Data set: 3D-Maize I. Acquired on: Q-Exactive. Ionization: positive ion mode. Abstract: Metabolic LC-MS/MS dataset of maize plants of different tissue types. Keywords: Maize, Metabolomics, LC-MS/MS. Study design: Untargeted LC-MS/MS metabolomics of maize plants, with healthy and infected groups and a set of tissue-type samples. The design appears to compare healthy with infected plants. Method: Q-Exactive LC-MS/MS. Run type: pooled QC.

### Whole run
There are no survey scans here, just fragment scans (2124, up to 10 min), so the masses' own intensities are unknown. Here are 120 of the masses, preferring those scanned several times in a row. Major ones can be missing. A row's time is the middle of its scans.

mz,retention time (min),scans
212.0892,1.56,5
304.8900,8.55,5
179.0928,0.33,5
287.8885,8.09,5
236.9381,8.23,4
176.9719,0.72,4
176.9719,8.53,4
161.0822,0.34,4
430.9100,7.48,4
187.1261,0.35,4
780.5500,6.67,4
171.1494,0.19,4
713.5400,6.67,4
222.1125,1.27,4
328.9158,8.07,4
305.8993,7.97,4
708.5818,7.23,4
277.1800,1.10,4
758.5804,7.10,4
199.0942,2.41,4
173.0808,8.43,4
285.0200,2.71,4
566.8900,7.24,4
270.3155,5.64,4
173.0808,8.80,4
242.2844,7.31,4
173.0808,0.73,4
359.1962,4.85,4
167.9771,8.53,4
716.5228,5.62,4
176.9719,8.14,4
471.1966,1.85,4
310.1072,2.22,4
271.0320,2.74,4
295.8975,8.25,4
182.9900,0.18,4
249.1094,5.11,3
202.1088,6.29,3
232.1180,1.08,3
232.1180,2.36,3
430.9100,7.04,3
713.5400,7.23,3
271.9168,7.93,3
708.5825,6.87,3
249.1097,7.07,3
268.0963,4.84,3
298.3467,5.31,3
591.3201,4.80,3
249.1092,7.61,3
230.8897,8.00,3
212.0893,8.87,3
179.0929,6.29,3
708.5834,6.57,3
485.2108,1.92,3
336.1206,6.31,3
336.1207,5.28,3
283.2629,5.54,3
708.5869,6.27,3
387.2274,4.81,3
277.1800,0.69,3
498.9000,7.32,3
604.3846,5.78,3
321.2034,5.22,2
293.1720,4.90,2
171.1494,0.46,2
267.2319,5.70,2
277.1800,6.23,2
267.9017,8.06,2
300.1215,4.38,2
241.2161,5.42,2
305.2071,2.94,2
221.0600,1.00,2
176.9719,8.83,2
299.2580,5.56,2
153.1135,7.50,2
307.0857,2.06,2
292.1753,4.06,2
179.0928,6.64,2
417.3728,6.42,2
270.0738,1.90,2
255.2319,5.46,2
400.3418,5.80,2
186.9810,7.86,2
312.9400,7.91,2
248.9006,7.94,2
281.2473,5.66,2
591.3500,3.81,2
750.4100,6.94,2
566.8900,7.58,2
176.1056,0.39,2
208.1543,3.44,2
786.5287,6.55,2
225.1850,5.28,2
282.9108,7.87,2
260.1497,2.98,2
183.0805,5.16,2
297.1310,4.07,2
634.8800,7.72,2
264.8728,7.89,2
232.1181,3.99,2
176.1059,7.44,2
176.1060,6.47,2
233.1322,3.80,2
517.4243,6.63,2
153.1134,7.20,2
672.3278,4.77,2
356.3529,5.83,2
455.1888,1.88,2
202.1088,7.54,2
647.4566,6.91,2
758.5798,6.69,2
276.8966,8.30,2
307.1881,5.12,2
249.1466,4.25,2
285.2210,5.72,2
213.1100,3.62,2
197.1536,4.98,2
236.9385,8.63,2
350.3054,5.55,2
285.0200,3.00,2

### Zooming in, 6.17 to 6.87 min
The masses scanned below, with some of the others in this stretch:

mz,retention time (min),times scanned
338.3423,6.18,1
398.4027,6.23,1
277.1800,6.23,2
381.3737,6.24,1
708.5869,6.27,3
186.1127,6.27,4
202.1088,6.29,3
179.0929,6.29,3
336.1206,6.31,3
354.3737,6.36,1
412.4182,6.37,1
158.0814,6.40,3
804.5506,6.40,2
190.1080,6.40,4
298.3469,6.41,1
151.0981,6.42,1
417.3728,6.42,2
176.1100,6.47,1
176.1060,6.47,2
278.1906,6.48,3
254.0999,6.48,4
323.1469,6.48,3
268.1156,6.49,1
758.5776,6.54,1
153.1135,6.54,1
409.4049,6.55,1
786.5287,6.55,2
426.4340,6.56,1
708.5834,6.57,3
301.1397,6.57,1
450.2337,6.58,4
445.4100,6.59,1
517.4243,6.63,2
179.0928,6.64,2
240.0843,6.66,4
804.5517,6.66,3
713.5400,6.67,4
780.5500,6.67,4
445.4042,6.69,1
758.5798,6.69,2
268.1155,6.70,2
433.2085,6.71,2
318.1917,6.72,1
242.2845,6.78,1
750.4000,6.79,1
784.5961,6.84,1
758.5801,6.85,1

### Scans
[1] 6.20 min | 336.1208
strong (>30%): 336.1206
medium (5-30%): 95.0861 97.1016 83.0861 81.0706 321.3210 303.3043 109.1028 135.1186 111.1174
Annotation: Composition C18H19NNaO4+; not identified further. Another ion of the same compound would help confirm this.

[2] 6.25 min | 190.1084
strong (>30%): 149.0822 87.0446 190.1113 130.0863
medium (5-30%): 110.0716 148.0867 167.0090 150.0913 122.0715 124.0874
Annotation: Composition C9H12N5+; not identified further. This scan alone may not settle the call.
Peak assignments:
- 110.0716: C5H8N3+
- 122.0715: C6H8N3+
- 124.0874: C6H10N3+
- 148.0867: C8H10N3+
- 149.0822: C7H9N4+
- 150.0913: C7H10N4+•
- 190.1113: C9H12N5+ (precursor)

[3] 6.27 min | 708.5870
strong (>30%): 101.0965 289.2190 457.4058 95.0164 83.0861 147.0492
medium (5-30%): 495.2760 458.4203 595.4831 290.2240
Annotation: Fragments with one fitting formula: 101.0965 C6H13O+, 83.0861 C6H11+. No formula scored well. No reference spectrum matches.

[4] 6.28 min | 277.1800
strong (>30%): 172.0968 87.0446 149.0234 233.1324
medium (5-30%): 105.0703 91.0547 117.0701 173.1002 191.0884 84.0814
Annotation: Ion formula probably C17H25O3+. This scan alone may not settle the call.
Peak assignments:
- 87.0446: C4H7O2+
- 91.0547: C7H7+
- 105.0703: C8H9+
- 117.0701: C9H9+
- 149.0234: C8H5O3+
Candidates for C17H24O3 [M+H]+, with the chance of each:
- cyclandelate, CC1CC(OC(=O)C(O)c2ccccc2)CC(C)(C)C1 (0.31)
- none of these (0.69)

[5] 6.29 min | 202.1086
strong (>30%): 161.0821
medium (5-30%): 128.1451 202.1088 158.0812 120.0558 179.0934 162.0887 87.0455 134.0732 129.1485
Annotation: Composition C10H12N5+; not identified further. This scan alone may not settle the call.
Peak assignments:
- 120.0558: C6H6N3+
- 161.0821: C8H9N4+
- 202.1088: C10H12N5+ (precursor)

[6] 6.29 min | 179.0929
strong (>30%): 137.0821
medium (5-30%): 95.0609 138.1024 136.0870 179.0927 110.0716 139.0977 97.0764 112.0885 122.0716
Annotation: Ion C8H11N4O+, likely [M+H]+ of C8H10N4O; structure open.
Peak assignments:
- 95.0609: C5H7N2+
- 97.0764: C5H9N2+
- 110.0716: C5H8N3+
- 122.0716: C6H8N3+
- 136.0870: C7H10N3+
- 137.0821: C6H9N4+
- 179.0927: C8H11N4O+ (precursor)

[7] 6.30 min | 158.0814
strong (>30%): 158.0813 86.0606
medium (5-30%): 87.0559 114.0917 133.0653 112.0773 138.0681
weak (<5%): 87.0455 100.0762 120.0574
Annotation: Ion formula probably C7H12NO3+.
Peak assignments:
- 86.0606: C4H8NO+
- 100.0762: C5H10NO+
- 114.0917: C6H12NO+
- 158.0813: C7H12NO3+ (precursor)

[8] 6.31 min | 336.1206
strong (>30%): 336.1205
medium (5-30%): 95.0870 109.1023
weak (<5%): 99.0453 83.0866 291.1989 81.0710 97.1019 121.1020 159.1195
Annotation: Composition C18H19NNaO4+; not identified further. Another ion of the same compound would help confirm this.
Peak assignments:
- 81.0710: C6H9+
- 83.0866: C6H11+
- 97.1019: C7H13+
- 99.0453: C5H7O2+
- 109.1023: C8H13+
- 121.1020: C9H13+
- 336.1205: C18H19NNaO4+ (precursor)

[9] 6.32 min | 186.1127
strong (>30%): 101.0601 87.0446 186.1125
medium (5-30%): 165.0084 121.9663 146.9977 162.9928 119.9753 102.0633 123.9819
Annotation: Composition C9H16NO3+; not identified further. This scan alone may not settle the call.
Peak assignments:
- 87.0446: C4H7O2+
- 101.0601: C5H9O2+
- 186.1125: C9H16NO3+ (precursor)

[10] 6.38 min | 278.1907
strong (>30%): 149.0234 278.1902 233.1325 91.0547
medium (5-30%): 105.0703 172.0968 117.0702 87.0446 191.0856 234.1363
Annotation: Composition C20H24N+; not identified further.

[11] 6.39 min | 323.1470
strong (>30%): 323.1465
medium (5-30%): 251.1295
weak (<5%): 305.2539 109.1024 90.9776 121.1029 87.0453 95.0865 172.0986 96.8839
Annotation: Ion formula probably C15H24NaO6+. This scan alone may not settle the call.
Peak assignments:
- 87.0453: C4H7O2+
- 95.0865: C7H11+
- 109.1024: C8H13+
- 251.1295: C14H19O4+
- 323.1465: C15H24NaO6+ (precursor)
Candidates for C15H24O6 [M+Na]+, with the chance of each:
- 2-[2-(2-prop-2-enoyloxypropoxy)propoxy]propyl prop-2-enoate, C=CC(=O)OCC(C)OCC(C)OCC(C)OC(=O)C=C (0.11)
- 3-[3-(3-prop-2-enoyloxypropoxy)propoxy]propyl prop-2-enoate, C=CC(=O)OCCCOCCCOCCCOC(=O)C=C (0.03)
- C=CC(=O)OCCOC(=O)CCCCCCCCC(=O)O (in silico) (0.03)
- 8-oxo-8-(4-prop-2-enoyloxybutoxy)octanoic acid, C=CC(=O)OCCCCOC(=O)CCCCCCC(=O)O (0.03)
- none of these (0.80)

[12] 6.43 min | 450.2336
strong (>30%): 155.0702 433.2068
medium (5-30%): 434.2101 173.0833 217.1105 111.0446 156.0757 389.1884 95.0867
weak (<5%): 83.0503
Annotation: [M+NH4]+ of C20H32O10, probably 1,4,7,14,17,20-hexaoxacyclohexacosane-8,13,21,26-tetrone, O=C1CCCCC(=O)OCCOCCOC(=O)CCCCC(=O)OCCOCCO1.
Peak assignments:
- 95.0867: C7H11+
- 111.0446: C6H7O2+
- 155.0702: C8H11O3+
- 173.0833: C11H11NO+•
- 217.1105: C13H15NO2+•
- 433.2068: C20H33O10+
Candidates for C20H32O10 [M+NH4]+, with the chance of each:
- 1,4,7,14,17,20-hexaoxacyclohexacosane-8,13,21,26-tetrone, O=C1CCCCC(=O)OCCOCCOC(=O)CCCCC(=O)OCCOCCO1 (0.72)
- none of these (0.28)

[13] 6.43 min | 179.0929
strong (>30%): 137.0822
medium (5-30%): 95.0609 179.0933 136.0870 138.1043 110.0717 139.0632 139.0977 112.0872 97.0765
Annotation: Ion C8H11N4O+, likely [M+H]+ of C8H10N4O; structure open.
Peak assignments:
- 95.0609: C5H7N2+
- 97.0765: C5H9N2+
- 110.0717: C5H8N3+
- 112.0872: C5H10N3+
- 136.0870: C7H10N3+
- 137.0822: C6H9N4+
- 179.0933: C8H11N4O+ (precursor)

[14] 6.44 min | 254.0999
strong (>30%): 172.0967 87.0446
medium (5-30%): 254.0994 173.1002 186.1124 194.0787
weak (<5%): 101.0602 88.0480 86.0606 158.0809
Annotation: Tentatively 2-[acetyl(2-acetyloxyethyl)amino]ethyl acetate, CC(=O)OCCN(CCOC(C)=O)C(C)=O (C10H17NO5, [M+Na]+).
Peak assignments:
- 87.0446: C4H7O2+
- 101.0602: C5H9O2+
- 172.0967: C8H14NO3+
- 186.1124: C9H16NO3+
- 194.0787: C8H13NNaO3+
- 254.0994: C10H17NNaO5+ (precursor)
Candidates for C10H17NO5 [M+Na]+, with the chance of each:
- 2-[acetyl(2-acetyloxyethyl)amino]ethyl acetate, CC(=O)OCCN(CCOC(C)=O)C(C)=O (0.65)
- none of these (0.35)

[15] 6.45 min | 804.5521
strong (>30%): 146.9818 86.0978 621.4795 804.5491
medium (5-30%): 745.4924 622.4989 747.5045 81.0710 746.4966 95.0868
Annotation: Tentatively the lipid PC 36:4 (C44H80NO8P, [M+Na]+). This scan alone may not settle the call.
Peak assignments:
- 81.0710: C6H9+
- 95.0868: C7H11+
- 146.9818: C2H5NaO4P+
- 804.5491: C44H80NNaO8P+ (precursor)

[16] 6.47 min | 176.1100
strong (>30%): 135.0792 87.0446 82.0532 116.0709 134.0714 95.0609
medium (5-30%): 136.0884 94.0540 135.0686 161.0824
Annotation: No formula scored well. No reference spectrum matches.

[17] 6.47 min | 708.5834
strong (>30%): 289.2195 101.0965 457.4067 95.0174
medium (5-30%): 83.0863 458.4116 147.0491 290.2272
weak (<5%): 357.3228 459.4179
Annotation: Fragments with one fitting formula: 101.0965 C6H13O+, 83.0863 C6H11+. No formula scored well. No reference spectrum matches.

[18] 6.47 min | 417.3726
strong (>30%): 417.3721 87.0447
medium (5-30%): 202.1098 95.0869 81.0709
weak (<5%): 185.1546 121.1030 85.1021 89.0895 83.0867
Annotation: Ion formula probably C28H49O2+. This scan alone may not settle the call.
Peak assignments:
- 81.0709: C6H9+
- 83.0867: C6H11+
- 85.1021: C6H13+
- 87.0447: C4H7O2+
- 185.1546: C11H21O2+
- 417.3721: C28H49O2+ (precursor)

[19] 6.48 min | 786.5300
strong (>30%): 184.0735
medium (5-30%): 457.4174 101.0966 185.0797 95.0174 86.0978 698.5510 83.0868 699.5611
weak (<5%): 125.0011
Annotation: Ion formula probably C42H77NO10P+.
Peak assignments:
- 83.0868: C6H11+
- 101.0966: C6H13O+
- 125.0011: C2H6O4P+
- 184.0735: C5H15NO4P+
- 698.5510: C40H77NO6P+

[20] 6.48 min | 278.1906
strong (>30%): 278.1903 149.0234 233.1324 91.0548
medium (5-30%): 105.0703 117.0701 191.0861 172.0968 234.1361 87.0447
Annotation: Composition C20H24N+; not identified further.
Peak assignments:
- 91.0548: C7H7+
- 105.0703: C8H9+
- 117.0701: C9H9+
- 191.0861: C15H11+
- 233.1324: C18H17+
- 278.1903: C20H24N+ (precursor)

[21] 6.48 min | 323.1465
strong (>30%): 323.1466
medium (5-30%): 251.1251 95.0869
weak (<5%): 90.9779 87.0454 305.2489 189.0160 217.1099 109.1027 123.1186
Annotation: Ion formula probably C15H24NaO6+.

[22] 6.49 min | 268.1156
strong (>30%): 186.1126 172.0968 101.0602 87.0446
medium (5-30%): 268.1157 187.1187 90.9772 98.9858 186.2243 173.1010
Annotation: Ion C11H19NNaO5+, likely [M+Na]+ of C11H19NO5; structure open. Another ion of the same compound would help confirm this.
Peak assignments:
- 87.0446: C4H7O2+
- 101.0602: C5H9O2+
- 172.0968: C8H14NO3+
- 186.1126: C9H16NO3+
- 268.1157: C11H19NNaO5+ (precursor)

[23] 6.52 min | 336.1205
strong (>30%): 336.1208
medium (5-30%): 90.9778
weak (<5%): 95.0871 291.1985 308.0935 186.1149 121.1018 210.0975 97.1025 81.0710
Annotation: Composition C18H19NNaO4+; not identified further. Another ion of the same compound would help confirm this.

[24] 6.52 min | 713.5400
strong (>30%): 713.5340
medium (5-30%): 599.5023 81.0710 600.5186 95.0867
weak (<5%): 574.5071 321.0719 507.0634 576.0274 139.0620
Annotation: Fragments with one fitting formula: 139.0620 C5H7N4O+. No formula scored well. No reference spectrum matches.

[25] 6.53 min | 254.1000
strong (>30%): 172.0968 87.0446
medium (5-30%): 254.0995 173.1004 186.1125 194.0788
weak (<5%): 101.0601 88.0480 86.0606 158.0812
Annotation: Tentatively 2-[acetyl(2-acetyloxyethyl)amino]ethyl acetate, CC(=O)OCCN(CCOC(C)=O)C(C)=O (C10H17NO5, [M+Na]+).
Peak assignments:
- 87.0446: C4H7O2+
- 101.0601: C5H9O2+
- 172.0968: C8H14NO3+
- 186.1125: C9H16NO3+
- 194.0788: C8H13NNaO3+
- 254.0995: C10H17NNaO5+ (precursor)
Candidates for C10H17NO5 [M+Na]+, with the chance of each:
- 2-[acetyl(2-acetyloxyethyl)amino]ethyl acetate, CC(=O)OCCN(CCOC(C)=O)C(C)=O (0.65)
- none of these (0.35)

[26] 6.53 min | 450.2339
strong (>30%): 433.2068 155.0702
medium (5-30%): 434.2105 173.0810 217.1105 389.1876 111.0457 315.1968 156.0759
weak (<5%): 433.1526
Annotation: [M+NH4]+ of C20H32O10, probably 1,4,7,14,17,20-hexaoxacyclohexacosane-8,13,21,26-tetrone, O=C1CCCCC(=O)OCCOCCOC(=O)CCCCC(=O)OCCOCCO1.
Peak assignments:
- 155.0702: C8H11O3+
- 173.0810: C8H13O4+
- 217.1105: C13H15NO2+•
- 433.2068: C20H33O10+
Candidates for C20H32O10 [M+NH4]+, with the chance of each:
- 1,4,7,14,17,20-hexaoxacyclohexacosane-8,13,21,26-tetrone, O=C1CCCCC(=O)OCCOCCOC(=O)CCCCC(=O)OCCOCCO1 (0.73)
- none of these (0.27)

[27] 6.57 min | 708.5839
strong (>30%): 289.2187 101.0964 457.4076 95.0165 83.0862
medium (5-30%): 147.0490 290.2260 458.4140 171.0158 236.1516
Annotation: Fragments with one fitting formula: 101.0964 C6H13O+, 83.0862 C6H11+. No formula scored well. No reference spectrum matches.

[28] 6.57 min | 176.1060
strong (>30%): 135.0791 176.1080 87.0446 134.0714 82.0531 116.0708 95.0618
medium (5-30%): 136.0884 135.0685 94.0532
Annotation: Ion formula probably C11H14NO+.

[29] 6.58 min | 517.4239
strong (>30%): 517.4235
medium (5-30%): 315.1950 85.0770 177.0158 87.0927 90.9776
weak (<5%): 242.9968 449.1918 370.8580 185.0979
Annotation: Fragments with one fitting formula: 87.0927 C4H11N2+, 85.0770 C4H9N2+. No formula scored well. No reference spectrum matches.

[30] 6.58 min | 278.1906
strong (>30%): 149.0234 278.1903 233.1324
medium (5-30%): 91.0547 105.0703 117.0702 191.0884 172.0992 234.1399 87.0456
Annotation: Composition C20H24N+; not identified further.
Peak assignments:
- 91.0547: C7H7+
- 105.0703: C8H9+
- 117.0702: C9H9+
- 233.1324: C18H17+
- 278.1903: C20H24N+ (precursor)

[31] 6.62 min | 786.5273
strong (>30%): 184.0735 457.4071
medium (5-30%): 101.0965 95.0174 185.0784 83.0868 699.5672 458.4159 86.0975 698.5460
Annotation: [M+H-H2O]+ of C42H78NO11P; a weak lead is CCCCC=CCCCCCCCC(=O)OC(COC(=O)CCCCCCC1C(O)CC(O)C1C=CC(O)CCCCC)COP(=O)([O-])OCC[N+](C)(C)C or something close to it.
Peak assignments:
- 83.0868: C6H11+
- 86.0975: C5H12N+
- 101.0965: C6H13O+
- 184.0735: C5H15NO4P+
- 457.4071: C31H53O2+

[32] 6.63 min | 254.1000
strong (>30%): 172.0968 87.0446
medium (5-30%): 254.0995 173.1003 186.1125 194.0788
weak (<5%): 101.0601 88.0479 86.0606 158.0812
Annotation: Tentatively 2-[acetyl(2-acetyloxyethyl)amino]ethyl acetate, CC(=O)OCCN(CCOC(C)=O)C(C)=O (C10H17NO5, [M+Na]+).
Peak assignments:
- 87.0446: C4H7O2+
- 101.0601: C5H9O2+
- 172.0968: C8H14NO3+
- 186.1125: C9H16NO3+
- 194.0788: C8H13NNaO3+
- 254.0995: C10H17NNaO5+ (precursor)
Candidates for C10H17NO5 [M+Na]+, with the chance of each:
- 2-[acetyl(2-acetyloxyethyl)amino]ethyl acetate, CC(=O)OCCN(CCOC(C)=O)C(C)=O (0.65)
- none of these (0.35)

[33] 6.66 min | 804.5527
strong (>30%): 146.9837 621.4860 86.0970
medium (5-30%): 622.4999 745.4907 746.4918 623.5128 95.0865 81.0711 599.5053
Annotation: Composition C44H80NNaO8P+; not identified further.

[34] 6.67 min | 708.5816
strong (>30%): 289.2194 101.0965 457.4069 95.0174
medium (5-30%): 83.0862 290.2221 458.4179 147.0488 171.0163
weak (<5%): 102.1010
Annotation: Fragments with one fitting formula: 101.0965 C6H13O+, 83.0862 C6H11+. No formula scored well. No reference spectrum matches.

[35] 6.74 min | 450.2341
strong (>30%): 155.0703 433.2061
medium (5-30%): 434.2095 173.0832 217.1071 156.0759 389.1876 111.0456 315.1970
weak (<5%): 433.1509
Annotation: Ion formula probably C20H36NO10+. Another ion of the same compound would help confirm this.
Peak assignments:
- 155.0703: C8H11O3+
- 173.0832: C11H11NO+•
- 217.1071: C10H17O5+

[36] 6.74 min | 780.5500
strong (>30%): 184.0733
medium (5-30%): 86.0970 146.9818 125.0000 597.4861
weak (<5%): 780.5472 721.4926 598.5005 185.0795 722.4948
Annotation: Likely the lipid PC 36:5 (C44H78NO8P, [M+H]+).
Peak assignments:
- 86.0970: C5H12N+
- 125.0000: C2H6O4P+
- 184.0733: C5H15NO4P+
- 597.4861: C32H70O7P+

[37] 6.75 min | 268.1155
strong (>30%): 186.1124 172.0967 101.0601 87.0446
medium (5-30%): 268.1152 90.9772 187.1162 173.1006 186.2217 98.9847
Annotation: Ion C11H19NNaO5+, likely [M+Na]+ of C11H19NO5; structure open. Likely class: Carboxylic acids and derivatives. Another ion of the same compound would help confirm this.
Peak assignments:
- 87.0446: C4H7O2+
- 101.0601: C5H9O2+
- 172.0967: C8H14NO3+
- 186.1124: C9H16NO3+
- 268.1152: C11H19NNaO5+ (precursor)

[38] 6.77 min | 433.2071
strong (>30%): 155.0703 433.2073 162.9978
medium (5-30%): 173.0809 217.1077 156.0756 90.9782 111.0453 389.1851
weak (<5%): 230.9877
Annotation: Ion formula probably C20H33O10+. Another ion of the same compound would help confirm this.
Peak assignments:
- 111.0453: C6H7O2+
- 155.0703: C8H11O3+
- 173.0809: C8H13O4+
- 217.1077: C10H17O5+
- 433.2073: C20H33O10+ (precursor)

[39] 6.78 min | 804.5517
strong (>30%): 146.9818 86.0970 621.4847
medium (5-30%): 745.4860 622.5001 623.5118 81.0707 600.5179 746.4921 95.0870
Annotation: Tentatively the lipid PC 36:4 (C44H80NO8P, [M+Na]+).
Peak assignments:
- 81.0707: C6H9+
- 86.0970: C5H12N+
- 146.9818: C2H5NaO4P+
- 600.5179: C42H66NO+

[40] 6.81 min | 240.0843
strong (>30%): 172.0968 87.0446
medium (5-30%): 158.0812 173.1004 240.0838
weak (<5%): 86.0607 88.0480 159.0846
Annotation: Ion C9H15NNaO5+, likely [M+Na]+ of C9H15NO5; structure open. Likely class: Carboxylic acids and derivatives. Another ion of the same compound would help confirm this.
Peak assignments:
- 87.0446: C4H7O2+
- 158.0812: C7H12NO3+
- 172.0968: C8H14NO3+
- 240.0838: C9H15NNaO5+ (precursor)

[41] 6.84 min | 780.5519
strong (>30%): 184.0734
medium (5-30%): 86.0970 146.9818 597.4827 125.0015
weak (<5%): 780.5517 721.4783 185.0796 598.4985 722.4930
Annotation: Likely the lipid PC 36:5 (C44H78NO8P, [M+H]+).
Peak assignments:
- 86.0970: C5H12N+
- 184.0734: C5H15NO4P+
- 780.5517: C44H79NO8P+ (precursor)

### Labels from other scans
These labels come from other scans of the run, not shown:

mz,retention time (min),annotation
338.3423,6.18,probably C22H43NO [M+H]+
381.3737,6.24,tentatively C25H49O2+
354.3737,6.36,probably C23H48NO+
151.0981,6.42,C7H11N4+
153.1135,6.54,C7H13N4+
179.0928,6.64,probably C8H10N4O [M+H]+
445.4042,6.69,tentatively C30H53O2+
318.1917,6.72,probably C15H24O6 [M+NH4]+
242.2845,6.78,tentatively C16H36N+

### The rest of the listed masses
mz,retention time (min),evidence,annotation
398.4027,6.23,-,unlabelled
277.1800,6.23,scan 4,tentatively C17H25O3+
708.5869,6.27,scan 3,unlabelled
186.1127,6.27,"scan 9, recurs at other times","probably C9H16NO3+ (perhaps background, or a peak's tail)"
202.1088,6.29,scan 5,probably C10H12N5+
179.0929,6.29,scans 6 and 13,probably C8H10N4O [M+H]+
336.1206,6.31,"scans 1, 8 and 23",probably C18H19NNaO4+
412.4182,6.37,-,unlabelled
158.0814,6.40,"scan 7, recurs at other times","tentatively C7H12NO3+ (perhaps background, or a peak's tail)"
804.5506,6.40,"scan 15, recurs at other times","tentatively PC 36:4, C44H80NO8P [M+Na]+ (perhaps background, or a peak's tail)"
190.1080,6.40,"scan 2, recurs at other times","probably C9H12N5+ (perhaps background, or a peak's tail)"
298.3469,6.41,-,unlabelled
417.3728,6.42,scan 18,tentatively C28H49O2+
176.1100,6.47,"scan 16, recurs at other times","unlabelled (perhaps background, or a peak's tail)"
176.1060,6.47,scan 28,tentatively C11H14NO+
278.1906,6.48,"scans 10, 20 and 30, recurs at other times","probably C20H24N+ (perhaps background, or a peak's tail)"
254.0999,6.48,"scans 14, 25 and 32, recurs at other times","tentatively 2-[acetyl(2-acetyloxyethyl)amino]ethyl acetate, C10H17NO5 [M+Na]+, usually a lab contaminant (perhaps background, or a peak's tail)"
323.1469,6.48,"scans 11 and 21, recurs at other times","tentatively C15H24NaO6+ (perhaps background, or a peak's tail)"
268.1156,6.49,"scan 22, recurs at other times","probably C11H19NO5 [M+Na]+ (perhaps background, or a peak's tail)"
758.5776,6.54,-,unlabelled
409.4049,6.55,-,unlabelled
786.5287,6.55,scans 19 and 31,"tentatively CCCCC=CCCCCCCCC(=O)OC(COC(=O)CCCCCCC1C(O)CC(O)C1C=CC(O)CCCCC)COP(=O)([O-])OCC[N+](C)(C)C or an isomer, C42H78NO11P [M+H-H2O]+"
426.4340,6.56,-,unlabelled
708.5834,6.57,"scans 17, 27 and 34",unlabelled
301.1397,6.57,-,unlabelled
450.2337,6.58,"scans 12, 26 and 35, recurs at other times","likely 1,4,7,14,17,20-hexaoxacyclohexacosane-8,13,21,26-tetrone, C20H32O10 [M+NH4]+, usually a lab contaminant (perhaps background, or a peak's tail)"
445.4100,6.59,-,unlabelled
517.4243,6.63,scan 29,unlabelled
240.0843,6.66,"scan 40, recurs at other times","probably C9H15NO5 [M+Na]+ (perhaps background, or a peak's tail)"
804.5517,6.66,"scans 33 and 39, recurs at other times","tentatively PC 36:4, C44H80NO8P [M+Na]+ (perhaps background, or a peak's tail)"
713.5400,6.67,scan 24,unlabelled
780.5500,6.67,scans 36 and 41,"likely PC 36:5, C44H78NO8P [M+H]+"
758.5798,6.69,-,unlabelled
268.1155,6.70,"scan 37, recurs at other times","probably C11H19NO5 [M+Na]+ (perhaps background, or a peak's tail)"
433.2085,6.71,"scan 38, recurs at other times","tentatively C20H33O10+ (perhaps background, or a peak's tail)"
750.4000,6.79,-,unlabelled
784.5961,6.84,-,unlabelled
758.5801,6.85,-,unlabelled